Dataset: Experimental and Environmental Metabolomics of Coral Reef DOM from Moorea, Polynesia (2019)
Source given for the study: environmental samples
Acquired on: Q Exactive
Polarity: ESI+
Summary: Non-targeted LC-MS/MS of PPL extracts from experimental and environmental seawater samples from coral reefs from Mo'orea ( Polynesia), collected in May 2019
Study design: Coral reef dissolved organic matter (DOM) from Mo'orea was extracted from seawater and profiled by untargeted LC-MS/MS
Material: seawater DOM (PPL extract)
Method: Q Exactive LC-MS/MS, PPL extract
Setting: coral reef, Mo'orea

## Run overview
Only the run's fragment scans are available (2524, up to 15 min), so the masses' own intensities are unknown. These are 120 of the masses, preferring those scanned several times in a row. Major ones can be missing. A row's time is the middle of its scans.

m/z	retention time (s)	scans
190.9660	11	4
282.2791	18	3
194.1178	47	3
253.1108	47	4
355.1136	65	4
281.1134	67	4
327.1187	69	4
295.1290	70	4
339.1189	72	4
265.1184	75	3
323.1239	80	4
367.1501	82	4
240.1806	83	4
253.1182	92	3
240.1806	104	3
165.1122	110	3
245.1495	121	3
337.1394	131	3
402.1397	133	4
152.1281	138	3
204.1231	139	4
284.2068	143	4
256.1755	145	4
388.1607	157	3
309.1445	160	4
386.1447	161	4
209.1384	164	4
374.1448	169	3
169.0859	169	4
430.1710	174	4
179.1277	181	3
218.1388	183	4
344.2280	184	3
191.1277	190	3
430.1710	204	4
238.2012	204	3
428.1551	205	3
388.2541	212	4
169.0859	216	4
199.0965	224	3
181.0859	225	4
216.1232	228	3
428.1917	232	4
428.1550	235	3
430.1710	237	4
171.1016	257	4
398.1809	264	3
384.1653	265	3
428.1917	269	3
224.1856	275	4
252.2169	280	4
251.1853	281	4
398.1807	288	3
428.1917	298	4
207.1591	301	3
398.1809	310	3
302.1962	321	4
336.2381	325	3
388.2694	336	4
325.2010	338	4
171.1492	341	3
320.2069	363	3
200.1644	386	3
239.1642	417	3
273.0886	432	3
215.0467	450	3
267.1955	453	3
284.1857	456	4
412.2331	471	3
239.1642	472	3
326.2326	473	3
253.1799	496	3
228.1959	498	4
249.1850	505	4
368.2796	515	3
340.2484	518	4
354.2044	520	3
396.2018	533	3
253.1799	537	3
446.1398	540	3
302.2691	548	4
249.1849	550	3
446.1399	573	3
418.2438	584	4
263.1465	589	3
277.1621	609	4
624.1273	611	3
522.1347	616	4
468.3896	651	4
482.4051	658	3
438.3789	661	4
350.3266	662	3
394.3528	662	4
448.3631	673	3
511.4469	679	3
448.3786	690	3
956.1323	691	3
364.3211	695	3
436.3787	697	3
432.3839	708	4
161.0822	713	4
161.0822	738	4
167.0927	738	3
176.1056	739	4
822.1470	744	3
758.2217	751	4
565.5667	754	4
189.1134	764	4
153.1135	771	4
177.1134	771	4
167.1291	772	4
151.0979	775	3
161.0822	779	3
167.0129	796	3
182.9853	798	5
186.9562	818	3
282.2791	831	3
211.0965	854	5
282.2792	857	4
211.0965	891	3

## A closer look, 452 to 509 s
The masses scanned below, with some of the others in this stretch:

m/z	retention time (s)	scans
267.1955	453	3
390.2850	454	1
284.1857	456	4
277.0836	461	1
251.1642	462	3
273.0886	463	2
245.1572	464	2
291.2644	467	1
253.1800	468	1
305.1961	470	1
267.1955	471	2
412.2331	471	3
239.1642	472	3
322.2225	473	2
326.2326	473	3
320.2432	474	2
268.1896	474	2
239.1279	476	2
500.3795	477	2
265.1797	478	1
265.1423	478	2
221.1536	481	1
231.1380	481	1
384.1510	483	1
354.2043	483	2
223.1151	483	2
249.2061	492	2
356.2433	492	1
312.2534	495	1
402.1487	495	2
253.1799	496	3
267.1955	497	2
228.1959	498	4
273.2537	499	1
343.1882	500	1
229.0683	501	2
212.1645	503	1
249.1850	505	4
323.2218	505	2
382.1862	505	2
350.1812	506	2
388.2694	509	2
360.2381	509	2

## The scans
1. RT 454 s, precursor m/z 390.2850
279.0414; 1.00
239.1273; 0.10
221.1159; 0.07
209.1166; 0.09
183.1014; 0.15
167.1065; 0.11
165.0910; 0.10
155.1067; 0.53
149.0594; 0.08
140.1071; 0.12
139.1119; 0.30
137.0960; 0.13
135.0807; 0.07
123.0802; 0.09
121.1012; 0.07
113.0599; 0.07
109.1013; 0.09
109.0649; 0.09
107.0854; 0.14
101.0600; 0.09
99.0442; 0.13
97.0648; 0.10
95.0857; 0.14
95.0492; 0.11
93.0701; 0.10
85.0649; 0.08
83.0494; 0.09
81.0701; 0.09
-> Ion formula C20H40NO6+; adduct and structure open. Estimated probability 0.96.
Peaks:
- 209.1166: C12H17O3+
- 183.1014: C10H15O3+
- 167.1065: C10H15O2+
- 165.0910: C10H13O2+
- 155.1067: C9H15O2+
- 149.0594: C9H9O2+
- 139.1119: C9H15O+
- 137.0960: C9H13O+
- 135.0807: C9H11O+
- 123.0802: C8H11O+
- 121.1012: C9H13+
- 113.0599: C6H9O2+
- 109.1013: C8H13+
- 109.0649: C7H9O+
- 107.0854: C8H11+
- 101.0600: C5H9O2+
- 99.0442: C5H7O2+
- 97.0648: C6H9O+
- 95.0857: C7H11+
- 95.0492: C6H7O+
- 93.0701: C7H9+
- 85.0649: C5H9O+
- 83.0494: C5H7O+
- 81.0701: C6H9+

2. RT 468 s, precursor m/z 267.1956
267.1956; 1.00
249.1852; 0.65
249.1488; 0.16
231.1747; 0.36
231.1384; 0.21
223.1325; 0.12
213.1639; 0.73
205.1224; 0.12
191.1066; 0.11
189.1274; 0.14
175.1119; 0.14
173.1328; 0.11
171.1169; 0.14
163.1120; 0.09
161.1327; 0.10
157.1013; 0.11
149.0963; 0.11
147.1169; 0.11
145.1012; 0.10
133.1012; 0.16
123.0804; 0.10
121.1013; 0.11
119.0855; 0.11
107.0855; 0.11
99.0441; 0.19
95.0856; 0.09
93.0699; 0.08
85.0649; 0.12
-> Ion formula C16H27O3+; adduct and structure open. Estimated probability 1.00.
Peaks:
- 267.1956: C16H27O3+ precursor
- 249.1852: C16H25O2+
- 231.1747: C16H23O+
- 223.1325: C13H19O3+
- 213.1639: C16H21+
- 205.1224: C13H17O2+
- 189.1274: C13H17O+
- 173.1328: C13H17+
- 171.1169: C13H15+
- 163.1120: C11H15O+
- 161.1327: C12H17+
- 149.0963: C10H13O+
- 147.1169: C11H15+
- 145.1012: C11H13+
- 133.1012: C10H13+
- 123.0804: C8H11O+
- 121.1013: C9H13+
- 119.0855: C9H11+
- 107.0855: C8H11+
- 99.0441: C5H7O2+
- 95.0856: C7H11+
- 93.0699: C7H9+
- 85.0649: C5H9O+

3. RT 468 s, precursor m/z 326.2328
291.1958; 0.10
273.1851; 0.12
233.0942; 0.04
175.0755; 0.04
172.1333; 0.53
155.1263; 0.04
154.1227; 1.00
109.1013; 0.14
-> Ion formula C18H32NO4+; adduct and structure open. Estimated probability 1.00.
Peaks:
- 291.1958: C18H27O3+
- 273.1851: C18H25O2+
- 175.0755: C11H11O2+
- 172.1333: C9H18NO2+
- 154.1227: C9H16NO+
- 109.1013: C8H13+

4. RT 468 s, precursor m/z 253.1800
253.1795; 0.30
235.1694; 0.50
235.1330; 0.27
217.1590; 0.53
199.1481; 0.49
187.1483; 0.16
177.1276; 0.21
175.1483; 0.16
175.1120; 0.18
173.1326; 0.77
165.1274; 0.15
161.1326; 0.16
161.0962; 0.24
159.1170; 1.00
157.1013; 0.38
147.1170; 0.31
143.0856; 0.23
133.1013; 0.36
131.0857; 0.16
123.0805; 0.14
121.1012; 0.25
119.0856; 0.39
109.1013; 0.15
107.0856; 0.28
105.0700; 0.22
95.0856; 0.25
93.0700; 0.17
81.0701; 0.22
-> Likely formula C15H24O3 ([M+H]+, ion C15H25O3+). Estimated probability 0.84.
Peaks:
- 253.1795: C15H25O3+ precursor
- 235.1694: C15H23O2+
- 217.1590: C15H21O+
- 199.1481: C15H19+
- 187.1483: C14H19+
- 177.1276: C12H17O+
- 175.1483: C13H19+
- 175.1120: C12H15O+
- 173.1326: C13H17+
- 165.1274: C11H17O+
- 161.1326: C12H17+
- 159.1170: C12H15+
- 157.1013: C12H13+
- 147.1170: C11H15+
- 133.1013: C10H13+
- 131.0857: C10H11+
- 123.0805: C8H11O+
- 121.1012: C9H13+
- 119.0856: C9H11+
- 109.1013: C8H13+
- 107.0856: C8H11+
- 105.0700: C8H9+
- 95.0856: C7H11+
- 93.0700: C7H9+
- 81.0701: C6H9+

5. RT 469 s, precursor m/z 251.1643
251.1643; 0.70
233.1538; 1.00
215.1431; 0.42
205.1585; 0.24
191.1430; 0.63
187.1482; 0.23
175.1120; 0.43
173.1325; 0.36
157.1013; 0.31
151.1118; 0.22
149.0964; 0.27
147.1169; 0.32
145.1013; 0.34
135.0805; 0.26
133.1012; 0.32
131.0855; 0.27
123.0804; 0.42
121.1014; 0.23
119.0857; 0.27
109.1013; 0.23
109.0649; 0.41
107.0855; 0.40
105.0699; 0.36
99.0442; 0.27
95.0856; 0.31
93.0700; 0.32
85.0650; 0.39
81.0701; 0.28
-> Ion formula C15H23O3+; adduct and structure open. Estimated probability 1.00.
Peaks:
- 251.1643: C15H23O3+ precursor
- 233.1538: C15H21O2+
- 215.1431: C15H19O+
- 205.1585: C14H21O+
- 191.1430: C13H19O+
- 187.1482: C14H19+
- 175.1120: C12H15O+
- 173.1325: C13H17+
- 157.1013: C12H13+
- 151.1118: C10H15O+
- 149.0964: C10H13O+
- 147.1169: C11H15+
- 145.1013: C11H13+
- 135.0805: C9H11O+
- 133.1012: C10H13+
- 131.0855: C10H11+
- 123.0804: C8H11O+
- 121.1014: C9H13+
- 119.0857: C9H11+
- 109.1013: C8H13+
- 109.0649: C7H9O+
- 107.0855: C8H11+
- 105.0699: C8H9+
- 99.0442: C5H7O2+
- 95.0856: C7H11+
- 93.0700: C7H9+
- 85.0650: C5H9O+
- 81.0701: C6H9+

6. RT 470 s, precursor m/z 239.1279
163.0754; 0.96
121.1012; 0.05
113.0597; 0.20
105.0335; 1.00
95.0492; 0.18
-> Likely formula C13H18O4 ([M+H]+, ion C13H19O4+). Estimated probability 0.99.
Peaks:
- 163.0754: C10H11O2+
- 121.1012: C9H13+
- 113.0597: C6H9O2+
- 105.0335: C7H5O+
- 95.0492: C6H7O+

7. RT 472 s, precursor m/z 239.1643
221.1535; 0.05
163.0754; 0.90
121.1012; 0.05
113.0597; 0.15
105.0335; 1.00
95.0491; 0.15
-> Ion formula C14H23O3+; adduct and structure open. Estimated probability 0.96.
Peaks:
- 221.1535: C14H21O2+
- 121.1012: C9H13+
- 113.0597: C6H9O2+
- 105.0335: C7H5O+
- 95.0491: C6H7O+

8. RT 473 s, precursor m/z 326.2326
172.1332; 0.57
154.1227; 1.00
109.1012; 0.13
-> Ion formula C18H32NO4+; adduct and structure open. Estimated probability 1.00.
Peaks:
- 172.1332: C9H18NO2+
- 154.1227: C9H16NO+
- 109.1012: C8H13+

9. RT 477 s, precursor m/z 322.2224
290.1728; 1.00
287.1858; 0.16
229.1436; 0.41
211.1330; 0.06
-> Likely formula C15H28O6 ([M+NH4]+, ion C15H32NO6+). Estimated probability 0.99.
Peaks:
- 287.1858: C15H27O5+
- 229.1436: C12H21O4+
- 211.1330: C12H19O3+

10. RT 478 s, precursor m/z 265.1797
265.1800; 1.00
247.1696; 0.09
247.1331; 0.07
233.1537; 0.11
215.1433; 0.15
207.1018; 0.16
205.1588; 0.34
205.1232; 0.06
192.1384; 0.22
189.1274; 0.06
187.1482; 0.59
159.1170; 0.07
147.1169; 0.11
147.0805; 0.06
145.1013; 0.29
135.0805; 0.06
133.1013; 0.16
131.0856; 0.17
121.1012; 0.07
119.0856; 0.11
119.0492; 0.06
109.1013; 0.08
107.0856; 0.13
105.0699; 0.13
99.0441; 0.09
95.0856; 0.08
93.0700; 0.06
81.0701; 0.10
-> Ion formula C16H25O3+; adduct and structure open. Estimated probability 1.00.
Peaks:
- 265.1800: C16H25O3+ precursor
- 247.1696: C16H23O2+
- 233.1537: C15H21O2+
- 215.1433: C15H19O+
- 207.1018: C12H15O3+
- 205.1588: C14H21O+
- 205.1232: C13H17O2+
- 189.1274: C13H17O+
- 187.1482: C14H19+
- 159.1170: C12H15+
- 147.1169: C11H15+
- 147.0805: C10H11O+
- 145.1013: C11H13+
- 135.0805: C9H11O+
- 133.1013: C10H13+
- 131.0856: C10H11+
- 121.1012: C9H13+
- 119.0856: C9H11+
- 119.0492: C8H7O+
- 109.1013: C8H13+
- 107.0856: C8H11+
- 105.0699: C8H9+
- 99.0441: C5H7O2+
- 95.0856: C7H11+
- 93.0700: C7H9+
- 81.0701: C6H9+

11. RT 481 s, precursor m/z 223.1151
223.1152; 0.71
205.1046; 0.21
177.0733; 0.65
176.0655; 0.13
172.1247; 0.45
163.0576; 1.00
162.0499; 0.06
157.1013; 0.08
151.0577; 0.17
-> Ion formula C13H19OS+; adduct and structure open. Estimated probability 1.00. Likely class: Thiophenols.
Peaks:
- 223.1152: C13H19OS+ precursor
- 205.1046: C13H17S+
- 177.0733: C11H13S+
- 176.0655: C11H12S+•
- 172.1247: C13H16+•
- 163.0576: C10H11S+
- 157.1013: C12H13+
- 151.0577: C9H11S+

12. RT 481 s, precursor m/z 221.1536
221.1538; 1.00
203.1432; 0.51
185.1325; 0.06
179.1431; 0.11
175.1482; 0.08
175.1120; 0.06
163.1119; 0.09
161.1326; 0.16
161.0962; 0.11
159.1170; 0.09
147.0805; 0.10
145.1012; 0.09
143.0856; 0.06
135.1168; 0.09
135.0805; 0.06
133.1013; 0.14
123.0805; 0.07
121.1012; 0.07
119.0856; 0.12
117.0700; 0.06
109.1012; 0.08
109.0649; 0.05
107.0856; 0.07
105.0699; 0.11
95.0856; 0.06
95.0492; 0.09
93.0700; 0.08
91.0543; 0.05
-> Ion formula C14H21O2+; adduct and structure open. Estimated probability 0.99.
Peaks:
- 221.1538: C14H21O2+ precursor
- 203.1432: C14H19O+
- 185.1325: C14H17+
- 179.1431: C12H19O+
- 175.1482: C13H19+
- 175.1120: C12H15O+
- 163.1119: C11H15O+
- 161.1326: C12H17+
- 161.0962: C11H13O+
- 159.1170: C12H15+
- 147.0805: C10H11O+
- 145.1012: C11H13+
- 143.0856: C11H11+
- 135.1168: C10H15+
- 135.0805: C9H11O+
- 133.1013: C10H13+
- 123.0805: C8H11O+
- 121.1012: C9H13+
- 119.0856: C9H11+
- 117.0700: C9H9+
- 109.1012: C8H13+
- 109.0649: C7H9O+
- 107.0856: C8H11+
- 105.0699: C8H9+
- 95.0856: C7H11+
- 95.0492: C6H7O+
- 93.0700: C7H9+
- 91.0543: C7H7+

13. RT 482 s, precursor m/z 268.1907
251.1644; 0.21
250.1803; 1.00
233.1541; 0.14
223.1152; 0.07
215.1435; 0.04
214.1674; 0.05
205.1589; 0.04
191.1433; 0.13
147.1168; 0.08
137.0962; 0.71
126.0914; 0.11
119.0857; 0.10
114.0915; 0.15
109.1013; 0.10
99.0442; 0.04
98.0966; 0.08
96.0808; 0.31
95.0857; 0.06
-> Ion formula C15H26NO3+; adduct and structure open. Estimated probability 1.00.
Peaks:
- 251.1644: C15H23O3+
- 250.1803: C15H24NO2+
- 233.1541: C15H21O2+
- 215.1435: C15H19O+
- 205.1589: C14H21O+
- 191.1433: C13H19O+
- 147.1168: C11H15+
- 137.0962: C9H13O+
- 126.0914: C7H12NO+
- 119.0857: C9H11+
- 114.0915: C6H12NO+
- 109.1013: C8H13+
- 99.0442: C5H7O2+
- 98.0966: C6H12N+
- 96.0808: C6H10N+
- 95.0857: C7H11+

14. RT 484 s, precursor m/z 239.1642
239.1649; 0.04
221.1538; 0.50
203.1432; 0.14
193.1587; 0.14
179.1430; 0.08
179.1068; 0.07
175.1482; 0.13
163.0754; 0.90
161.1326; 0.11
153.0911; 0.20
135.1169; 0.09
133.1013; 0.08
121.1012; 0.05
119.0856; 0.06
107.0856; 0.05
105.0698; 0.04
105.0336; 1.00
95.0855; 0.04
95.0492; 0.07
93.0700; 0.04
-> Likely formula C14H22O3 ([M+H]+, ion C14H23O3+). Estimated probability 0.74.
Peaks:
- 239.1649: C14H23O3+ precursor
- 221.1538: C14H21O2+
- 203.1432: C14H19O+
- 193.1587: C13H21O+
- 179.1430: C12H19O+
- 179.1068: C11H15O2+
- 175.1482: C13H19+
- 161.1326: C12H17+
- 153.0911: C9H13O2+
- 135.1169: C10H15+
- 133.1013: C10H13+
- 121.1012: C9H13+
- 119.0856: C9H11+
- 107.0856: C8H11+
- 105.0698: C8H9+
- 105.0336: C7H5O+
- 95.0855: C7H11+
- 95.0492: C6H7O+
- 93.0700: C7H9+

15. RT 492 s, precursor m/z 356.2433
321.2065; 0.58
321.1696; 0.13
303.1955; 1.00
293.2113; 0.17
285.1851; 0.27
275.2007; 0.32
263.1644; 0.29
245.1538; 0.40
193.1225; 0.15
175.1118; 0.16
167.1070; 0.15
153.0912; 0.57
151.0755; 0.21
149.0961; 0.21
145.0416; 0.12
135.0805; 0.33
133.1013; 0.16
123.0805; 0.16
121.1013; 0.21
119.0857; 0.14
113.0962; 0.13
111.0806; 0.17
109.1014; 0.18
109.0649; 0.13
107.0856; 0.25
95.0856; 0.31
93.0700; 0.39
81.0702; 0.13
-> Ion formula C19H34NO5+; adduct and structure open. Estimated probability 1.00.
Peaks:
- 321.2065: C19H29O4+
- 303.1955: C19H27O3+
- 293.2113: C18H29O3+
- 285.1851: C19H25O2+
- 275.2007: C18H27O2+
- 263.1644: C16H23O3+
- 245.1538: C16H21O2+
- 193.1225: C12H17O2+
- 175.1118: C12H15O+
- 167.1070: C10H15O2+
- 153.0912: C9H13O2+
- 151.0755: C9H11O2+
- 149.0961: C10H13O+
- 135.0805: C9H11O+
- 133.1013: C10H13+
- 123.0805: C8H11O+
- 121.1013: C9H13+
- 119.0857: C9H11+
- 113.0962: C7H13O+
- 111.0806: C7H11O+
- 109.1014: C8H13+
- 109.0649: C7H9O+
- 107.0856: C8H11+
- 95.0856: C7H11+
- 93.0700: C7H9+
- 81.0702: C6H9+

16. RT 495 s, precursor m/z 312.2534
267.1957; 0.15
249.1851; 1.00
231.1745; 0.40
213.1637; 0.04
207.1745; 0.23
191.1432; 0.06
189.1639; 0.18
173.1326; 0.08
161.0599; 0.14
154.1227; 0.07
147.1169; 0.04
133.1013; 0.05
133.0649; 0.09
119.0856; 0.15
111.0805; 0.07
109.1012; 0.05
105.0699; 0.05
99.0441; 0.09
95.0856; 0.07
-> Likely formula C18H30O3 ([M+NH4]+, ion C18H34NO3+). Estimated probability 0.85.
Peaks:
- 267.1957: C16H27O3+
- 249.1851: C16H25O2+
- 231.1745: C16H23O+
- 213.1637: C16H21+
- 207.1745: C14H23O+
- 154.1227: C9H16NO+
- 147.1169: C11H15+
- 133.1013: C10H13+
- 133.0649: C9H9O+
- 119.0856: C9H11+
- 111.0805: C7H11O+
- 109.1012: C8H13+
- 105.0699: C8H9+
- 99.0441: C5H7O2+
- 95.0856: C7H11+

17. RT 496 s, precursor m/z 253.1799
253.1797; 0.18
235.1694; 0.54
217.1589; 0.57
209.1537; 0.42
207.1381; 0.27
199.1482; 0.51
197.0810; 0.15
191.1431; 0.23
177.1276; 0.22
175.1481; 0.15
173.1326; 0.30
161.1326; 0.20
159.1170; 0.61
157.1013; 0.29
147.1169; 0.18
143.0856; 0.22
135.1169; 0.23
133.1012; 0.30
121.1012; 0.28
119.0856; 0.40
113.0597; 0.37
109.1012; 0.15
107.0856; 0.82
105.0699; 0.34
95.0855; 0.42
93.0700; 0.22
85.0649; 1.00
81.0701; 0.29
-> Ion formula C15H25O3+; adduct and structure open. Estimated probability 1.00.
Peaks:
- 253.1797: C15H25O3+ precursor
- 235.1694: C15H23O2+
- 217.1589: C15H21O+
- 209.1537: C13H21O2+
- 207.1381: C13H19O2+
- 199.1482: C15H19+
- 191.1431: C13H19O+
- 177.1276: C12H17O+
- 175.1481: C13H19+
- 173.1326: C13H17+
- 161.1326: C12H17+
- 159.1170: C12H15+
- 157.1013: C12H13+
- 147.1169: C11H15+
- 135.1169: C10H15+
- 133.1012: C10H13+
- 121.1012: C9H13+
- 119.0856: C9H11+
- 113.0597: C6H9O2+
- 109.1012: C8H13+
- 107.0856: C8H11+
- 105.0699: C8H9+
- 95.0855: C7H11+
- 93.0700: C7H9+
- 85.0649: C5H9O+
- 81.0701: C6H9+

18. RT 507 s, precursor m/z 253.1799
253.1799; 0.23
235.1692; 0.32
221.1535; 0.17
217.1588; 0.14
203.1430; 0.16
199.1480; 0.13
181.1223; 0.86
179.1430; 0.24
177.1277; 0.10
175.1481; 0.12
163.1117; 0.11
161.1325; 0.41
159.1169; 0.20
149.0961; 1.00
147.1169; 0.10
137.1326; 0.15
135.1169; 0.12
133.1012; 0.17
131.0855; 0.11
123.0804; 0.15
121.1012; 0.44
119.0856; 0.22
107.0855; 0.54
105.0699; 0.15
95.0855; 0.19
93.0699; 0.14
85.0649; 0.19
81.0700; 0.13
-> Ion formula C15H25O3+; adduct and structure open. Estimated probability 1.00.
Peaks:
- 253.1799: C15H25O3+ precursor
- 235.1692: C15H23O2+
- 221.1535: C14H21O2+
- 217.1588: C15H21O+
- 203.1430: C14H19O+
- 199.1480: C15H19+
- 181.1223: C11H17O2+
- 179.1430: C12H19O+
- 177.1277: C12H17O+
- 175.1481: C13H19+
- 163.1117: C11H15O+
- 161.1325: C12H17+
- 159.1169: C12H15+
- 149.0961: C10H13O+
- 147.1169: C11H15+
- 137.1326: C10H17+
- 135.1169: C10H15+
- 133.1012: C10H13+
- 131.0855: C10H11+
- 123.0804: C8H11O+
- 121.1012: C9H13+
- 119.0856: C9H11+
- 107.0855: C8H11+
- 105.0699: C8H9+
- 95.0855: C7H11+
- 93.0699: C7H9+
- 85.0649: C5H9O+
- 81.0700: C6H9+

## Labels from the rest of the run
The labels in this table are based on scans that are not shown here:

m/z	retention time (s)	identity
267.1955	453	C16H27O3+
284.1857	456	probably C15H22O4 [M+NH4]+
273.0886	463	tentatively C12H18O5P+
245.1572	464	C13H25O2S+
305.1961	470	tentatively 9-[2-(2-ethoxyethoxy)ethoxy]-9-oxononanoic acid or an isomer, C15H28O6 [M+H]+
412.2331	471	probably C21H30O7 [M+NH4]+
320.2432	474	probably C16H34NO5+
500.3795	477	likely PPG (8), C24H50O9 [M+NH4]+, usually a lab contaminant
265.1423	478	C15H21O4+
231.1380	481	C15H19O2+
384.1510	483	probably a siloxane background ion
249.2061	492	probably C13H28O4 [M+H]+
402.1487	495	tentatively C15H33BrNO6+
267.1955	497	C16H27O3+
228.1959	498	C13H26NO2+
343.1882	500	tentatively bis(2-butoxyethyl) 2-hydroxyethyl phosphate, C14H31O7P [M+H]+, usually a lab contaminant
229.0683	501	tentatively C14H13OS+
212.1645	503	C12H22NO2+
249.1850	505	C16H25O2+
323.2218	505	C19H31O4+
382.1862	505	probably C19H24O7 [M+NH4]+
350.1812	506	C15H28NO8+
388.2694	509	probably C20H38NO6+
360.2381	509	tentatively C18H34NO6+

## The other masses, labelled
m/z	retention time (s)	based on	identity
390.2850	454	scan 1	C20H40NO6+
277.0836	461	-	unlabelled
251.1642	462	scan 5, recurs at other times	C15H23O3+ (perhaps background, or a peak's tail)
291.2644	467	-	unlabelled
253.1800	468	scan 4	probably C15H24O3 [M+H]+
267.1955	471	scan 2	C16H27O3+
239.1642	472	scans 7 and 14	probably C14H22O3 [M+H]+
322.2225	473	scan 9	probably C15H28O6 [M+NH4]+
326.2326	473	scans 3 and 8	C18H32NO4+
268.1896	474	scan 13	C15H26NO3+
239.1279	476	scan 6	probably C13H18O4 [M+H]+
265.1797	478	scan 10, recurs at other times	C16H25O3+ (perhaps background, or a peak's tail)
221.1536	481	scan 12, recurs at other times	C14H21O2+ (perhaps background, or a peak's tail)
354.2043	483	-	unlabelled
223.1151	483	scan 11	C13H19OS+
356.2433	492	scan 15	C19H34NO5+
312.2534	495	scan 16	probably C18H30O3 [M+NH4]+
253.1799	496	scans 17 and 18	C15H25O3+
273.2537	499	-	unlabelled